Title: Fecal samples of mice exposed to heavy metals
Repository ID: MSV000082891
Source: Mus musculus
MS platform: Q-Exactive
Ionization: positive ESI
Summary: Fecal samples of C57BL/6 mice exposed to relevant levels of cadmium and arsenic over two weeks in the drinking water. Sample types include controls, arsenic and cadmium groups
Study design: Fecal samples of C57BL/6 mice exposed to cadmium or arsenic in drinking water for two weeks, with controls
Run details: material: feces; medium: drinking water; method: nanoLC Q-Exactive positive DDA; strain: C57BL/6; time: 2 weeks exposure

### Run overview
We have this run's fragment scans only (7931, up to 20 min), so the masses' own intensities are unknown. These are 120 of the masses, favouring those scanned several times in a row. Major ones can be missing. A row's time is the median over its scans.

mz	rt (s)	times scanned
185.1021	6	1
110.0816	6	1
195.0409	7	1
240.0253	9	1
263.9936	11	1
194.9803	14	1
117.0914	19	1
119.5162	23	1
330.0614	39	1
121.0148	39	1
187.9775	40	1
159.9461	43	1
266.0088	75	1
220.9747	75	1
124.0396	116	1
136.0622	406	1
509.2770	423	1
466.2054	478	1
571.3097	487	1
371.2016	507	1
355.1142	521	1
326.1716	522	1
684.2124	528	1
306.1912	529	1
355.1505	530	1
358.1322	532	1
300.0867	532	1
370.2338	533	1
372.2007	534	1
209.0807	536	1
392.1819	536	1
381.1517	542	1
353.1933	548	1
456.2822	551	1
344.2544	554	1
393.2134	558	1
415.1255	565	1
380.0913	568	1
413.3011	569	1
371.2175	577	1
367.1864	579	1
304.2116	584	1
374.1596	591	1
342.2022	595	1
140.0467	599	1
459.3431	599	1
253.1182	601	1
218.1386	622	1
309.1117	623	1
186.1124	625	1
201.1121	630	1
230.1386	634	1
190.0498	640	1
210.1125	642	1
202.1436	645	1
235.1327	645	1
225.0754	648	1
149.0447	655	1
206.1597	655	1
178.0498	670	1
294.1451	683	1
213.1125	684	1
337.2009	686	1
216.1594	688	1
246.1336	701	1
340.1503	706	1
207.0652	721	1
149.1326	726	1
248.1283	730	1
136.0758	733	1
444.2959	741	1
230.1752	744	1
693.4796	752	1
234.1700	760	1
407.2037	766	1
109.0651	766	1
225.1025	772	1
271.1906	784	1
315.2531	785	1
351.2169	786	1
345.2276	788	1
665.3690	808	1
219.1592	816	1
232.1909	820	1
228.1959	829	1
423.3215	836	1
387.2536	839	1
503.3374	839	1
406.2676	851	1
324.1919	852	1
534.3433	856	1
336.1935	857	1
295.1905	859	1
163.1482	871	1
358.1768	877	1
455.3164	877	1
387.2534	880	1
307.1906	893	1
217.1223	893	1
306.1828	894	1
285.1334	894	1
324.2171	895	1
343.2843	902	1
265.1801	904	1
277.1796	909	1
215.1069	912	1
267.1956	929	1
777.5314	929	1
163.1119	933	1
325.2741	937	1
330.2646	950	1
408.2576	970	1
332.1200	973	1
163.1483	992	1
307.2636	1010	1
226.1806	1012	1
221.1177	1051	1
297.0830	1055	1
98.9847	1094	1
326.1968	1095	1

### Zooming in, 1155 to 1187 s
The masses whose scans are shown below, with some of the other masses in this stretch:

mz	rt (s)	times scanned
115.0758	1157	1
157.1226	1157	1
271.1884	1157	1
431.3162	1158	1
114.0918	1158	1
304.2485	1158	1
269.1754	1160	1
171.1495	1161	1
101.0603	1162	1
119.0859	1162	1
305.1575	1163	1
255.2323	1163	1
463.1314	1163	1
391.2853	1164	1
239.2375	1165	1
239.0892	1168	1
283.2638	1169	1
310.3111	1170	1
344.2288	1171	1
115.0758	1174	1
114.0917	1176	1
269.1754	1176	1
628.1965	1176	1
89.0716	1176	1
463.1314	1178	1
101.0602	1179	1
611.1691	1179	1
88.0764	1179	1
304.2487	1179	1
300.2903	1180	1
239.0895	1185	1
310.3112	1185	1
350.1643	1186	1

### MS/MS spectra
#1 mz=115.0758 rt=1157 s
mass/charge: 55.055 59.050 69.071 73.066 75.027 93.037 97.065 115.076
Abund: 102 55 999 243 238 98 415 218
Ion C6H11O2+, likely [M+H]+ of C6H10O2; structure open.
Candidates for C6H10O2 [M+H]+, with the chance of each:
- 7% hex-4-enoic acid, CC=CCCC(=O)O
- 5% 4-methyl-4-pentenoic acid, C=C(C)CCC(=O)O
- 5% Hexane-2,5-dione, CC(=O)CCC(C)=O
- 83% none of these

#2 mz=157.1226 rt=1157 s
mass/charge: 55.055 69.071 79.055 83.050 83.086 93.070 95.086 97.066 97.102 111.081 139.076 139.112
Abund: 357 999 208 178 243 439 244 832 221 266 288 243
Ion C9H17O2+, likely [M+H]+ of C9H16O2; structure open. Class: Lactones.
Candidates for C9H16O2 [M+H]+, with the chance of each:
- 4% Hept-trans-2-en-1-yl acetate, CCCCC=CCOC(C)=O
- 4% hex-2-en-1-yl propanoate, CCCC=CCOC(=O)CC
- 4% Delta-nonalactone, CCCCC1CCCC(=O)O1
- 3% Allyl hexanoate, C=CCOC(=O)CCCCC
- 85% none of these

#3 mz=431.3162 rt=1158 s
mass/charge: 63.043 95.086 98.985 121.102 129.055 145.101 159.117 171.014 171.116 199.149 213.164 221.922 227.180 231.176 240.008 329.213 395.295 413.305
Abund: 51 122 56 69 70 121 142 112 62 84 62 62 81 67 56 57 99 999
Ion formula C27H43O4+; adduct and structure open. Class: Steroids and steroid derivatives.
Candidates, with the chance of each:
- 16% CC(CCCC(CO)C(=O)O)C1CCC2C3C(O)CC4CC(O)CCC4(C)C3CC(O)C12C as [M+H-2H2O]+
- 6% CC1=C(CCC(C)CO)OC2CC3C4CCC5CC(O)CCC5(C)C4CC(=O)C3(C)C12 as [M+H]+
- 4% CC(CCC(O)C(C)C(=O)O)C1CCC2C3C(O)CC4CC(O)CCC4(C)C3CC(O)C12C as [M+H-2H2O]+
- 4% C=CCOC(=O)CCC(C)C1CCC2C3C(O)CC4CC(O)CCC4(C)C3CC(O)C12C as [M+H-H2O]+
- 70% none of these

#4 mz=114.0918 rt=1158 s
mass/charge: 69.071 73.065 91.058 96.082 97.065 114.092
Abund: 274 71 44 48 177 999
Ion formula C6H12NO+; adduct and structure open.

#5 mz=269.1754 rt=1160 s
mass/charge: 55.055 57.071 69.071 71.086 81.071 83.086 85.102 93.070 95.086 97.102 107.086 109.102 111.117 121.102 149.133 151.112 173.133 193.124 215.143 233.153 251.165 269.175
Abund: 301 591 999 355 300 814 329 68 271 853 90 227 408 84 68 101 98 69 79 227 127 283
Ion formula C15H25O4+; adduct and structure open.

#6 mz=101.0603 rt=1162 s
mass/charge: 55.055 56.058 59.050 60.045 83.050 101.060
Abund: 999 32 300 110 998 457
Ion C5H9O2+, likely [M+H]+ of C5H8O2; structure open. Class: Lactones.
Candidates for C5H8O2 [M+H]+, with the chance of each:
- 27% Gamma-Valerolactone, CC1CCC(=O)O1
- 4% 4-ethyloxetan-2-one, CCC1CC(=O)O1
- 4% 5-valerolactone, O=C1CCCCO1
- 4% pent-2-enoic acid, CCC=CC(=O)O
- 61% none of these

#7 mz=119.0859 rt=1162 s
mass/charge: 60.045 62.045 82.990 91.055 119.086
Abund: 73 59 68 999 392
Ion formula C9H11+; adduct and structure open.

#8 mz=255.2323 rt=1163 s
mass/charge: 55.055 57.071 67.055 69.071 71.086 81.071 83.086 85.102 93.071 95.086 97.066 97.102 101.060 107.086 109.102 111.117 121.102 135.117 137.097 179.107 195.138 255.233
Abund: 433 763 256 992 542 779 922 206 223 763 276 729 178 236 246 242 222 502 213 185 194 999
Ion formula C16H31O2+; adduct and structure open.

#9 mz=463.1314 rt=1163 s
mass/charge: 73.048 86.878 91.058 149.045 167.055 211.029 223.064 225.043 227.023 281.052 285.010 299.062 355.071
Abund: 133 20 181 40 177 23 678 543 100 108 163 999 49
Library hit: CC1CN(c2ccc(OC(F)(F)F)cc2)CC(C)N1S(=O)(=O)c1cccc2c1CC(C(=O)O)C2; C23H25F3N2O5S; [M+H-2H2O]+.

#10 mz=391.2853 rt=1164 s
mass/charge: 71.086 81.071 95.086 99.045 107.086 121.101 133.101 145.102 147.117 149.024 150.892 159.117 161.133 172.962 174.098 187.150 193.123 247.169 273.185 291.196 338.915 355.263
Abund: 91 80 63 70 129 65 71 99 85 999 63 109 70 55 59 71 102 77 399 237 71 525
Ion formula C24H39O4+; adduct and structure open. Class: Steroids and steroid derivatives.
Candidates, with the chance of each:
- 16% 7alpha,12alpha-Dihydroxy-5beta-chol-2-en-24-oic Acid, CC(CCC(=O)O)C1CCC2C3C(O)CC4CC=CCC4(C)C3CC(O)C12C as [M+H]+
- 7% cholic acid, CC(CCC(=O)O)C1CCC2C3C(O)CC4CC(O)CCC4(C)C3CC(O)C12C as [M+H-H2O]+
- 7% CC(C(=O)OCCO)C1CCC2C3C(O)CC4CC(O)CCC4(C)C3CCC12C as [M+H-H2O]+
- 6% 3alpha,7beta-Dihydroxy-5beta-chol-22-en-24-oic Acid, CC(C=CC(=O)O)C1CCC2C3C(O)CC4CC(O)CCC4(C)C3CCC12C as [M+H]+
- 64% none of these

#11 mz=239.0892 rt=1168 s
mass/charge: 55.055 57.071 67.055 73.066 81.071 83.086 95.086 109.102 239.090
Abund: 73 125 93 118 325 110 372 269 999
Ion C10H16NaO5+, likely [M+Na]+ of C10H16O5; structure open.

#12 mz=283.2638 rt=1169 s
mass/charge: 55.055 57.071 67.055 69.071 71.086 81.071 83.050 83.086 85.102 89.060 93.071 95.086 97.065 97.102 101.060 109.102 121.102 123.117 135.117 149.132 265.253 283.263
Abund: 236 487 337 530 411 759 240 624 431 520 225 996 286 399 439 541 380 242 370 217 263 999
Ion C18H35O2+, likely [M+H]+ of C18H34O2; structure open.

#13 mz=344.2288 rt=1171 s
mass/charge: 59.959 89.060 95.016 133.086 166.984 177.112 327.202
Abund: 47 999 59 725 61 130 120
C14H30O8, seen as [M+NH4]+; assigned to heptaethylene glycol, OCCOCCOCCOCCOCCOCCOCCO. Class: Organooxygen compounds.
Candidates for C14H30O8 [M+NH4]+, with the chance of each:
- 95% heptaethylene glycol, OCCOCCOCCOCCOCCOCCOCCO
- 5% none of these

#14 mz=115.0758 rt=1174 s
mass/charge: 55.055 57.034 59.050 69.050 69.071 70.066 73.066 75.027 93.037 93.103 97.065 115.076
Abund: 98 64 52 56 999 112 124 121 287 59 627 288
C6H11O2+ fits the precursor's mass; [M+H]+ of C6H10O2. Structure not assigned.

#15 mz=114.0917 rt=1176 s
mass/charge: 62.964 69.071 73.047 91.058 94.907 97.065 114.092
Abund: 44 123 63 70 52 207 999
Ion formula C6H12NO+; adduct and structure open.

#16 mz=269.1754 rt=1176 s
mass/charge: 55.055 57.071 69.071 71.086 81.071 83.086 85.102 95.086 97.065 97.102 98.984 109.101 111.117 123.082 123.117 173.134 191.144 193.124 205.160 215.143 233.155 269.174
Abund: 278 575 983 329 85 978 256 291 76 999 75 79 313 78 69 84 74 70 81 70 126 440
Ion formula C15H25O4+; adduct and structure open.

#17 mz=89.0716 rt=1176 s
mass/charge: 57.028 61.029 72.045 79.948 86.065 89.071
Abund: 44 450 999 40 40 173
Neutral losses: NH3 to 72.045. Low-mass fragments fit 72.045 C3H6NO+.

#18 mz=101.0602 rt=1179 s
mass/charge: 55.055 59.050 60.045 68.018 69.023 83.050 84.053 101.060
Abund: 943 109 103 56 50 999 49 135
Ion C5H9O2+, likely [M+H]+ of C5H8O2; structure open. Class: Lactones.
Candidates for C5H8O2 [M+H]+, with the chance of each:
- 27% Gamma-Valerolactone, CC1CCC(=O)O1
- 4% 4-ethyloxetan-2-one, CCC1CC(=O)O1
- 4% 5-valerolactone, O=C1CCCCO1
- 4% pent-2-enoic acid, CCC=CC(=O)O
- 61% none of these

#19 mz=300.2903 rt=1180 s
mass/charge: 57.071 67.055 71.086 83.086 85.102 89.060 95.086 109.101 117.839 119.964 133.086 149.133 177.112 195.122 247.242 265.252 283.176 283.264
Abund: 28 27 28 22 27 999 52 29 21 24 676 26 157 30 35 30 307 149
Ion formula C18H38NO2+; adduct and structure open.

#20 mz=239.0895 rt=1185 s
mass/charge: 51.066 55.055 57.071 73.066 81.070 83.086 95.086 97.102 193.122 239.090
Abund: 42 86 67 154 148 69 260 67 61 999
Ion formula C10H16NaO5+; adduct and structure open. Another ion of the same compound would help confirm this.

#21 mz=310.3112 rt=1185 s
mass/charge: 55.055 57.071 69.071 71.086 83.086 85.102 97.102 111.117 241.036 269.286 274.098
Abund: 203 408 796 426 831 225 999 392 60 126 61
Ion formula C20H40NO+; adduct and structure open.

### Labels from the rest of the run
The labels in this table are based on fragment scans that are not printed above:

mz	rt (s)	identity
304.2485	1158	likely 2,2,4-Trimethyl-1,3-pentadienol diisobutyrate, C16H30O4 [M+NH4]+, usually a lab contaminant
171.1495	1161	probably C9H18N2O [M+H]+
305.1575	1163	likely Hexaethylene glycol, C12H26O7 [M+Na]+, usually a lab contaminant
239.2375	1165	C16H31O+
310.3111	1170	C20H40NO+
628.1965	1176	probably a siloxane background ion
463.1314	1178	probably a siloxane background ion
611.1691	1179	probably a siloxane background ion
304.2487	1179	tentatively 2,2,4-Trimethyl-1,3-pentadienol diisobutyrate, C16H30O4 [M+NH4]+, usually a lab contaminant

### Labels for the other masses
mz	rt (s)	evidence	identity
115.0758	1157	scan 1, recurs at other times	probably C6H10O2 [M+H]+ (perhaps background, or a peak's tail)
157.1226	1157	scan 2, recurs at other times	probably C9H16O2 [M+H]+ (perhaps background, or a peak's tail)
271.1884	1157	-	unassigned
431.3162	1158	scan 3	C27H43O4+
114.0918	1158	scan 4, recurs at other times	C6H12NO+ (perhaps background, or a peak's tail)
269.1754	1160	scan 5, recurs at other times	C15H25O4+ (perhaps background, or a peak's tail)
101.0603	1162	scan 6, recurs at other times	probably C5H8O2 [M+H]+ (perhaps background, or a peak's tail)
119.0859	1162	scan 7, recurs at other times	C9H11+ (perhaps background, or a peak's tail)
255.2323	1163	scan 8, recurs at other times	C16H31O2+ (perhaps background, or a peak's tail)
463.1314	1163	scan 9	putatively CC1CN(c2ccc(OC(F)(F)F)cc2)CC(C)N1S(=O)(=O)c1cccc2c1CC(C(=O)O)C2, C23H25F3N2O5S [M+H-2H2O]+
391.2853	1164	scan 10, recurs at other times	C24H39O4+ (perhaps background, or a peak's tail)
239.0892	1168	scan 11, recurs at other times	probably C10H16O5 [M+Na]+ (perhaps background, or a peak's tail)
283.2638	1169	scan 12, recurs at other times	probably C18H34O2 [M+H]+ (perhaps background, or a peak's tail)
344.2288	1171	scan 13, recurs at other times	heptaethylene glycol, C14H30O8 [M+NH4]+, usually a lab contaminant (perhaps background, or a peak's tail)
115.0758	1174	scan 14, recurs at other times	probably C6H10O2 [M+H]+ (perhaps background, or a peak's tail)
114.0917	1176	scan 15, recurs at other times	C6H12NO+ (perhaps background, or a peak's tail)
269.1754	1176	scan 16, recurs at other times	C15H25O4+ (perhaps background, or a peak's tail)
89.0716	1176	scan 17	unassigned
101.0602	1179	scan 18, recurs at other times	probably C5H8O2 [M+H]+ (perhaps background, or a peak's tail)
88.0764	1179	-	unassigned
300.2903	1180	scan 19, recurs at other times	C18H38NO2+ (perhaps background, or a peak's tail)
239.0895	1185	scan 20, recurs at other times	probably C10H16NaO5+ (perhaps background, or a peak's tail)
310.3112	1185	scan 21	C20H40NO+
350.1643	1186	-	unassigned